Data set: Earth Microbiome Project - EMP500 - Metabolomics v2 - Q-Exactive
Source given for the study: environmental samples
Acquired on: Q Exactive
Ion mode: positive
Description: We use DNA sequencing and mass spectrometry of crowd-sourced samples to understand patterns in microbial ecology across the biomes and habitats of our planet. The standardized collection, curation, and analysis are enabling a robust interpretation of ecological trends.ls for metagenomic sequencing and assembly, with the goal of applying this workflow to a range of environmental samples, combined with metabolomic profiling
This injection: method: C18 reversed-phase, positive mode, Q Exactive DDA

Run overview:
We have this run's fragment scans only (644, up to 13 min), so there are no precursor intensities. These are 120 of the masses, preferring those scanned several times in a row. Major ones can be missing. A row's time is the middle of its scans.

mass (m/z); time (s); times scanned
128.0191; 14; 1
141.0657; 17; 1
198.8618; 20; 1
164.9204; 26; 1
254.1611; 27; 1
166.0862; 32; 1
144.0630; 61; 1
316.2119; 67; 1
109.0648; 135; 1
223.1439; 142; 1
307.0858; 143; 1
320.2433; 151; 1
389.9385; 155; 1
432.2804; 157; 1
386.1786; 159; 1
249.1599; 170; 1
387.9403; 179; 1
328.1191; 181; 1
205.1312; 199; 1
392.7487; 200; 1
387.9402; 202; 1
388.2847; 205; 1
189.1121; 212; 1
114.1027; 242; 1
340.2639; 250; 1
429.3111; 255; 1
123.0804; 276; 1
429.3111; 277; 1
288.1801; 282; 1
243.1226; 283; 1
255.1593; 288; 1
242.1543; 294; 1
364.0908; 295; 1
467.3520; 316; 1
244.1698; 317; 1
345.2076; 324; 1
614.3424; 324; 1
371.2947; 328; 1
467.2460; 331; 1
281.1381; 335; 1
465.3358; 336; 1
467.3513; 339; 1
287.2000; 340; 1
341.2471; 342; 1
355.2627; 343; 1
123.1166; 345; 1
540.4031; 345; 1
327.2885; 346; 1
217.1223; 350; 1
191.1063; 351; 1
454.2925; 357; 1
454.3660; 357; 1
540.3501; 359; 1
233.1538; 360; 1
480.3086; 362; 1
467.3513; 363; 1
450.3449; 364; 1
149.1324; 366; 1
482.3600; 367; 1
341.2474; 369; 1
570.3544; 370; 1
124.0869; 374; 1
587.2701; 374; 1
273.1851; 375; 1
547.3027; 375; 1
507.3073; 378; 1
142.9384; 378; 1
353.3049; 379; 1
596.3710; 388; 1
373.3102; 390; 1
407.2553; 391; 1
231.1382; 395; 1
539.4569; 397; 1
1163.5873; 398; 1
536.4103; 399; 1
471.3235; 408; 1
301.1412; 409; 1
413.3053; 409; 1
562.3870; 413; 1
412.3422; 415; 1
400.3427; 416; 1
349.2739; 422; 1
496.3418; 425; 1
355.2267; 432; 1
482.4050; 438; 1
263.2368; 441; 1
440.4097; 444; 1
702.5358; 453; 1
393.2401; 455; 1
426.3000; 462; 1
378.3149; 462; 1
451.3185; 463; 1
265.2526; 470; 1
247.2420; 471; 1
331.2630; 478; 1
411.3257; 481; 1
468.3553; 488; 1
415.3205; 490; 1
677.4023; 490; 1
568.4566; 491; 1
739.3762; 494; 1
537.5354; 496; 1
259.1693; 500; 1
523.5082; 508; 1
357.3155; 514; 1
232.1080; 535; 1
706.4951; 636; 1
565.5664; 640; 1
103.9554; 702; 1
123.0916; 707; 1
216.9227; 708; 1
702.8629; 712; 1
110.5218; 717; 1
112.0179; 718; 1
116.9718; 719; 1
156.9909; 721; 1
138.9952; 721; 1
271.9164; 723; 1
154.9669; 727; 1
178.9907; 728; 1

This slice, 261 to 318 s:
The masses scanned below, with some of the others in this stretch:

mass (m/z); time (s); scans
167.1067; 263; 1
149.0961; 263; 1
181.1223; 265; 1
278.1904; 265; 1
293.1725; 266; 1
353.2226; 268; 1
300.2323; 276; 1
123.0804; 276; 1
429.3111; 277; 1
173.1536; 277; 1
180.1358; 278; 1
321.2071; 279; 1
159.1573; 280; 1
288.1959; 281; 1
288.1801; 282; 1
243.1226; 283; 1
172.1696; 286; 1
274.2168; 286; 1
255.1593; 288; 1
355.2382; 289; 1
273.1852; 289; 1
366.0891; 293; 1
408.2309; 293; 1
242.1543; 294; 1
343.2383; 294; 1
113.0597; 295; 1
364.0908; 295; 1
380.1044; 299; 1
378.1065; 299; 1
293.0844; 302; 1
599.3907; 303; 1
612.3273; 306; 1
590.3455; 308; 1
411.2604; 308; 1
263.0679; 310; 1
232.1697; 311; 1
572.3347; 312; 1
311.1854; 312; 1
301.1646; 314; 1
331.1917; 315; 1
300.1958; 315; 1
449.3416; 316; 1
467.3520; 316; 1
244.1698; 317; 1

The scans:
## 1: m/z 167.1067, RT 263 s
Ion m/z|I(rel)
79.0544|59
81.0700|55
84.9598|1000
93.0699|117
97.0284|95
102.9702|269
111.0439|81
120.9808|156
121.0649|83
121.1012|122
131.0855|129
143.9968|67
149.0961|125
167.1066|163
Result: Likely formula C10H14O2 ([M+H]+, ion C10H15O2+). Much of the strong signal is not assigned to this ion.

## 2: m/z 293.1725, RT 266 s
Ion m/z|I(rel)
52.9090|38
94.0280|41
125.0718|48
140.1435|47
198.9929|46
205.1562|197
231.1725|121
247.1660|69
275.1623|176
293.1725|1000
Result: Likely formula C15H26O4 ([M+Na]+, ion C15H26NaO4+). Estimated probability 0.81.
Annotated peaks: 293.1725 precursor; 275.1623 C15H24NaO3+; 247.1660 C14H24NaO2+; 231.1725 C14H24NaO+; 205.1562 C12H22NaO+

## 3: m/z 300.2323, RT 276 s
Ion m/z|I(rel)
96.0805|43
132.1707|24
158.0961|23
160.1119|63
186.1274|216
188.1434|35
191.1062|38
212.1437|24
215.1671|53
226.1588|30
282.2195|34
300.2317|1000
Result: The ion is C20H30NO+. Estimated probability 0.98.
Annotated peaks: 300.2317 precursor; 226.1588 C16H20N+; 215.1671 C15H21N+•; 212.1437 C15H18N+; 188.1434 C13H18N+; 186.1274 C13H16N+; 160.1119 C11H14N+; 158.0961 C11H12N+; 96.0805 C6H10N+

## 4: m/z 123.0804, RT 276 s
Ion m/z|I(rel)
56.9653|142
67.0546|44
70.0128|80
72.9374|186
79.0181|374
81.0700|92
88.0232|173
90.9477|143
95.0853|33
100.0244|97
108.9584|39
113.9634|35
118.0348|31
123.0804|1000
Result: Likely formula C8H10O ([M+H]+, ion C8H11O+).

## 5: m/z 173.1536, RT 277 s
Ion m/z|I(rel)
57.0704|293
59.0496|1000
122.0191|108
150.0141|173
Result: Likely formula C10H20O2 ([M+H]+, ion C10H21O2+). Estimated probability 0.98.
Annotated peaks: 59.0496 C3H7O+; 57.0704 C4H9+
Chance of each structure for C10H20O2 [M+H]+: Heptanal propyleneglycol acetal, CCCCCCC1OCC(C)O1: 0.44; other: 0.56

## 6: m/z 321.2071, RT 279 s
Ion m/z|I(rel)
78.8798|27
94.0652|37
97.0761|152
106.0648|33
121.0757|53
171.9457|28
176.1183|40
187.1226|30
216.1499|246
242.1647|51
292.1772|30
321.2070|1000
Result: Tentative composition C20H25N4+. Estimated probability 0.59.
Annotated peaks: 321.2070 precursor; 242.1647 C15H20N3+; 216.1499 C13H18N3+; 187.1226 C12H15N2+; 176.1183 C10H14N3+; 121.0757 C7H9N2+; 106.0648 C7H8N+; 97.0761 C5H9N2+; 94.0652 C6H8N+

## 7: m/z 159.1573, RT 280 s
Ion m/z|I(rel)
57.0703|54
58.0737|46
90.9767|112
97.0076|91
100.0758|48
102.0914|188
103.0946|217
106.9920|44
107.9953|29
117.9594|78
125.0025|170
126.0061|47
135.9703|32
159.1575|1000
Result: Mass differences fit C4H8 to 103.0946.

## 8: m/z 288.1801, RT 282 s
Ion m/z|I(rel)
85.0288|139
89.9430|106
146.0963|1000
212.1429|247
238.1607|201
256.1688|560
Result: Low-mass fragments fit 85.0288 C4H5O2+.

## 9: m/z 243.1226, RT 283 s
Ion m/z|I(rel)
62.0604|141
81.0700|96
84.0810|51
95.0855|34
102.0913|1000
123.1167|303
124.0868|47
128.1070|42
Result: Tentative composition C12H19O5+. Another ion of the same compound would help confirm this. Much of the strong signal is not assigned to this ion.

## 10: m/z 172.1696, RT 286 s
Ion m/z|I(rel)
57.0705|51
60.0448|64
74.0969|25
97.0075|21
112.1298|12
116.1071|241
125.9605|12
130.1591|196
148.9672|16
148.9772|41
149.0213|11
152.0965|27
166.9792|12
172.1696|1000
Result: Tentatively N,N-Dibutylacetamide, CCCCN(CCCC)C(C)=O (C10H21NO, [M+H]+). Estimated probability 0.63. Class: Carboxylic acids and derivatives.
Annotated peaks: 172.1696 precursor; 130.1591 C8H20N+; 116.1071 C6H14NO+; 74.0969 C4H12N+; 60.0448 C2H6NO+; 57.0705 C4H9+
Chance of each structure for C10H21NO [M+H]+: N,N-Dibutylacetamide, CCCCN(CCCC)C(C)=O: 0.63; other: 0.37

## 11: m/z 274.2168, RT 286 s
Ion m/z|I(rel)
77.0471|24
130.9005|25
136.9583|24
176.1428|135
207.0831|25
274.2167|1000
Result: Likely formula C18H27NO ([M+H]+, ion C18H28NO+). Estimated probability 0.76.
Annotated peaks: 274.2167 precursor; 176.1428 C12H18N+

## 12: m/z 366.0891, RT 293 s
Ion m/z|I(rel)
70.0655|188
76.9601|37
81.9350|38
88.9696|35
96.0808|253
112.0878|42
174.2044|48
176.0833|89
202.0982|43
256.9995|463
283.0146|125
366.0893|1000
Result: Ranked ion formulas (unconfirmed): C20H17NO4P+ 0.90. Assuming C20H17NO4P+: fragment formulas: 283.0146 C15H8O4P+, 96.0808 C6H10N+, 70.0655 C4H8N+.

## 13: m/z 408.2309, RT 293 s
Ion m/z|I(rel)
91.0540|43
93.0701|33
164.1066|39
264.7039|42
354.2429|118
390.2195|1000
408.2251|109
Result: Tentative composition C23H35ClNO3+. Estimated probability 0.64.
Annotated peaks: 408.2251 precursor; 390.2195 C23H33ClNO2+; 354.2429 C23H32NO2+; 91.0540 C7H7+
Chance of each structure for C23H34ClNO3 [M+H]+: Pinnarine, CC1=CCC2CCCC3(CCCC3C(C)C=CC(O)C=C(Cl)CCOC1=O)N2: 0.21; CC1C=CC(O)C=C(Cl)CCOC(=O)C2CCC3CCCC4(CCCC14)N3C2: 0.11; CCCCCC(O)c1ccc(N2CCC(Cl)C2CC=CCCCC(=O)O)cc1: 0.09; other: 0.59

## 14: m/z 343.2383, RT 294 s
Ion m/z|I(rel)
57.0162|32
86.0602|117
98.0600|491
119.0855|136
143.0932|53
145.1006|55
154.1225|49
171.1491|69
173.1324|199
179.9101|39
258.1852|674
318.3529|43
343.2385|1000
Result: Ranked ion formulas (unconfirmed): C21H31N2O2+ 0.67. If right, neutral C21H30N2O2, [M+H]+. Assuming C21H31N2O2+: fragment formulas: 258.1852 C17H24NO+, 173.1324 C13H17+, 171.1491 C9H19N2O+, 154.1225 C9H16NO+, 145.1006 C11H13+, 119.0855 C9H11+, 98.0600 C5H8NO+, 86.0602 C4H8NO+.

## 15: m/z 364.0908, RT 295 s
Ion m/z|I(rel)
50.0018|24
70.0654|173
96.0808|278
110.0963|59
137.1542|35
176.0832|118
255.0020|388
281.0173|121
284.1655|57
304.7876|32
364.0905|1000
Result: Ranked ion formulas (unconfirmed): C18H23BrNO2+ 0.45. Low-mass fragments fit 110.0963 C7H12N+, 96.0808 C6H10N+, 70.0654 C4H8N+. Commonly read as 70.0654 (proline immonium), though other structures fit.

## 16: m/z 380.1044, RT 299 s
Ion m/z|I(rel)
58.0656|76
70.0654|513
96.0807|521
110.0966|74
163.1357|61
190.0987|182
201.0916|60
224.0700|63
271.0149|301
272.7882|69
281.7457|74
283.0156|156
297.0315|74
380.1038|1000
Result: Ranked ion formulas (unconfirmed): C21H19NO4P+ 0.37; C22H19ClNO3+ 0.11. Low-mass fragments fit 110.0966 C7H12N+, 96.0807 C6H10N+, 70.0654 C4H8N+, 58.0656 C3H8N+. Commonly read as 70.0654 (proline immonium), though other structures fit.

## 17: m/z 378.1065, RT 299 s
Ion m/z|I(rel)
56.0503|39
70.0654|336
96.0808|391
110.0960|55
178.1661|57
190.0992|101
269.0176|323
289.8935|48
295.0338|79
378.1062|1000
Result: Ranked ion formulas (unconfirmed): C20H19ClF2NO2+ 0.44; C19H19F2NO3P+ 0.24. Low-mass fragments fit 110.0960 C7H12N+, 96.0808 C6H10N+, 70.0654 C4H8N+. Commonly read as 70.0654 (proline immonium), though other structures fit.

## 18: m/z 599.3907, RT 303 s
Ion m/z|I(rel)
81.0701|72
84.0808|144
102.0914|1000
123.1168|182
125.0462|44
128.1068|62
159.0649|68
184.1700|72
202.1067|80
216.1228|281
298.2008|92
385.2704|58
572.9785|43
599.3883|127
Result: Ranked ion formulas (unconfirmed): C31H55N2O9+ 0.22. Low-mass fragments fit 159.0649 C7H11O4+, 128.1068 C7H14NO+, 123.1168 C9H15+, 102.0914 C5H12NO+, 84.0808 C5H10N+, 81.0701 C6H9+.

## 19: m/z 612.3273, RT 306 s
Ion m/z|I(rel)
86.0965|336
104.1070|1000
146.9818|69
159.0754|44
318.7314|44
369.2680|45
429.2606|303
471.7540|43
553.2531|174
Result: Likely formula C29H52NO9P ([M+Na]+, ion C29H52NNaO9P+). Estimated probability 0.73.
Annotated peaks: 553.2531 C26H43NaO9P+; 146.9818 C2H5NaO4P+; 104.1070 C5H14NO+; 86.0965 C5H12N+

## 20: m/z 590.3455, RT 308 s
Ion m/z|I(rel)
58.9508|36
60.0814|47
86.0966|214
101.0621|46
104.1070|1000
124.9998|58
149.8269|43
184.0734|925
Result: Elutes with scan 19, and together they fit one molecule, C29H52NO9P, as [M+Na]+ there and [M+H]+ here. That would make the ion C29H53NO9P+.
Annotated peaks: 184.0734 C5H15NO4P+; 124.9998 C2H6O4P+; 104.1070 C5H14NO+; 86.0966 C5H12N+; 60.0814 C3H10N+

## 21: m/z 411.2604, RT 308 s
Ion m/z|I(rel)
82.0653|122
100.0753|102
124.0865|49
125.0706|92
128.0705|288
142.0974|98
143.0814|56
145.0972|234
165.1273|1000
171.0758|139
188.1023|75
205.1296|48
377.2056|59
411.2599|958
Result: Likely formula C20H34N4O5 ([M+H]+, ion C20H35N4O5+). Estimated probability 0.74.
Annotated peaks: 411.2599 precursor; 205.1296 C7H17N4O3+; 188.1023 C7H14N3O3+; 171.0758 C7H11N2O3+; 165.1273 C11H17O+; 145.0972 C6H13N2O2+; 143.0814 C6H11N2O2+; 142.0974 C6H12N3O+; 128.0705 C6H10NO2+; 125.0706 C6H9N2O+; 124.0865 C6H10N3+; 100.0753 C5H10NO+; 82.0653 C5H8N+

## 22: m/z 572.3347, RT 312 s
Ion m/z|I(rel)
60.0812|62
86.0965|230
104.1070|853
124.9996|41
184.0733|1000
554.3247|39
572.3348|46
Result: Tentative composition C29H51NO8P+.
Annotated peaks: 572.3348 precursor; 184.0733 C5H15NO4P+; 124.9996 C2H6O4P+; 104.1070 C5H14NO+; 86.0965 C5H12N+; 60.0812 C3H10N+

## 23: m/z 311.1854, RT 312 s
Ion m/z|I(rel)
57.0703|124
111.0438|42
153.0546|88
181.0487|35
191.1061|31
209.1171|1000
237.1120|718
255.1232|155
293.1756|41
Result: Likely formula C17H26O5 ([M+H]+, ion C17H27O5+). Estimated probability 0.83.
Annotated peaks: 293.1756 C17H25O4+; 255.1232 C13H19O5+; 237.1120 C13H17O4+; 209.1171 C12H17O3+; 153.0546 C8H9O3+; 111.0438 C6H7O2+; 57.0703 C4H9+

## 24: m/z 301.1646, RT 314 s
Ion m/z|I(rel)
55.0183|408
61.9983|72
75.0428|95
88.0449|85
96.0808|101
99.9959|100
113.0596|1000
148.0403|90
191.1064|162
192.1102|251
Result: Tentative composition C15H25O6+. Estimated probability 0.69.
Annotated peaks: 191.1064 C12H15O2+; 113.0596 C6H9O2+; 55.0183 C3H3O+
Chance of each structure for C15H24O6 [M+H]+: 2-[2-(2-prop-2-enoyloxypropoxy)propoxy]propyl prop-2-enoate, C=CC(=O)OCC(C)OCC(C)OCC(C)OC(=O)C=C: 0.43; C=CC(=O)OC(C)COCC(C)OCC(C)OC(=O)C=C: 0.06; C=CC(=O)OCC(C)OC(C)COCC(C)OC(=O)C=C: 0.03; other: 0.48

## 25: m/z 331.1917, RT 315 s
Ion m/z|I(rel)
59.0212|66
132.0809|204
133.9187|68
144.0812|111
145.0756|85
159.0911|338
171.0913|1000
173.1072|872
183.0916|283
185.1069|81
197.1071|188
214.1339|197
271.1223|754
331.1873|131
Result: Likely formula C21H22N4 ([M+H]+, ion C21H23N4+). Estimated probability 0.71.
Annotated peaks: 271.1223 C19H15N2+; 214.1339 C13H16N3+; 197.1071 C13H13N2+; 185.1069 C12H13N2+; 183.0916 C12H11N2+; 173.1072 C11H13N2+; 171.0913 C11H11N2+; 159.0911 C10H11N2+; 145.0756 C9H9N2+; 144.0812 C10H10N+; 132.0809 C9H10N+
Chance of each structure for C21H22N4 [M+H]+: Cc1cc(CCNCc2ccc3c(C)cc(N)nc3c2)ccc1C#N: 0.11; other: 0.89

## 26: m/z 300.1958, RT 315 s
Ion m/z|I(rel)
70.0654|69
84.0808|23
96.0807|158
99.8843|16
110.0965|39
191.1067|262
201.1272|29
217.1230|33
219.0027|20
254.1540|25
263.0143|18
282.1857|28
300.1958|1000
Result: The ion is C19H26NO2+. Estimated probability 0.98.
Annotated peaks: 300.1958 precursor; 282.1857 C19H24NO+; 254.1540 C17H20NO+; 217.1230 C14H17O2+; 201.1272 C14H17O+; 191.1067 C12H15O2+; 110.0965 C7H12N+; 96.0807 C6H10N+; 84.0808 C5H10N+; 70.0654 C4H8N+

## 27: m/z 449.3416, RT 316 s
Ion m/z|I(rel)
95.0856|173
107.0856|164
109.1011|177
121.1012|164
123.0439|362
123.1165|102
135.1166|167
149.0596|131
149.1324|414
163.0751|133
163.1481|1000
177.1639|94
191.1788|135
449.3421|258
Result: Tentative composition C31H45O2+. Estimated probability 0.89. Class: Prenol lipids.
Annotated peaks: 449.3421 precursor; 191.1788 C14H23+; 177.1639 C13H21+; 163.1481 C12H19+; 163.0751 C10H11O2+; 149.1324 C11H17+; 149.0596 C9H9O2+; 135.1166 C10H15+; 123.1165 C9H15+; 123.0439 C7H7O2+; 121.1012 C9H13+; 109.1011 C8H13+; 107.0856 C8H11+; 95.0856 C7H11+

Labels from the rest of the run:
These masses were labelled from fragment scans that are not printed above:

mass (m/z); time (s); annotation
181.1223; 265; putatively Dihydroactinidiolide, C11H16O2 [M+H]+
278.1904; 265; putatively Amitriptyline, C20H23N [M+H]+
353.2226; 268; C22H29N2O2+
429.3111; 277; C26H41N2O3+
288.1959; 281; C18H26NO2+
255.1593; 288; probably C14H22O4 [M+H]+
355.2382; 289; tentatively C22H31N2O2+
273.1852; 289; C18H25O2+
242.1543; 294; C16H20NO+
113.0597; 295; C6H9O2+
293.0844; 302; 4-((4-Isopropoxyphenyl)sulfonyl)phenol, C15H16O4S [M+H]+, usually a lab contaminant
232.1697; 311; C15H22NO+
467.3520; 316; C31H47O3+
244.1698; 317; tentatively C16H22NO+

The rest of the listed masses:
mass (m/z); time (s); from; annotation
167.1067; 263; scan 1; probably C10H14O2 [M+H]+ (the spectrum may be mixed)
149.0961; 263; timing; probably [M+H-H2O]+ of the molecule that gives 167.1067 (C10H14O2)
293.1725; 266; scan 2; probably C15H26O4 [M+Na]+
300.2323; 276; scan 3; C20H30NO+
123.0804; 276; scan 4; probably C8H10O [M+H]+
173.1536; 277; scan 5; probably C10H20O2 [M+H]+
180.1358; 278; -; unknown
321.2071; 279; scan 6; tentatively C20H25N4+
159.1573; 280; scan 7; unknown
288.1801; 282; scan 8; unknown
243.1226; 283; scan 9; tentatively C12H19O5+ (the spectrum may be mixed)
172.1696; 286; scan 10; tentatively N,N-Dibutylacetamide, C10H21NO [M+H]+, usually a lab contaminant
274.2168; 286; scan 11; probably C18H27NO [M+H]+
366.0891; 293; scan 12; unknown
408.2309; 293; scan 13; tentatively C23H35ClNO3+
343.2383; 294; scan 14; unknown
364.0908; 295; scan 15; unknown
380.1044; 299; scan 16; unknown
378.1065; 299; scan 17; unknown
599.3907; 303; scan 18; unknown
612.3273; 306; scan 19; probably C29H52NO9P [M+Na]+
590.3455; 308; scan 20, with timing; probably [M+H]+ of the molecule that gives 612.3273 (C29H52NO9P)
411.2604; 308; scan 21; probably C20H34N4O5 [M+H]+
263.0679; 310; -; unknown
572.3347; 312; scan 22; tentatively C29H51NO8P+
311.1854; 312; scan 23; probably C17H26O5 [M+H]+
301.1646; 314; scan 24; tentatively C15H25O6+
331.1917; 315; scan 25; probably C21H22N4 [M+H]+
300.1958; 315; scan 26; C19H26NO2+
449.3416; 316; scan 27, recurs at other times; tentatively C31H45O2+ (perhaps background, or a peak's tail)

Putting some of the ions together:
- At 263 s, 2 masses probably come from one molecule, C10H14O2: 167.1067 [M+H]+ and 149.0961 [M+H-H2O]+.
- At 306 s, 2 masses probably come from one molecule, C29H52NO9P: 612.3273 [M+Na]+ and 590.3455 [M+H]+.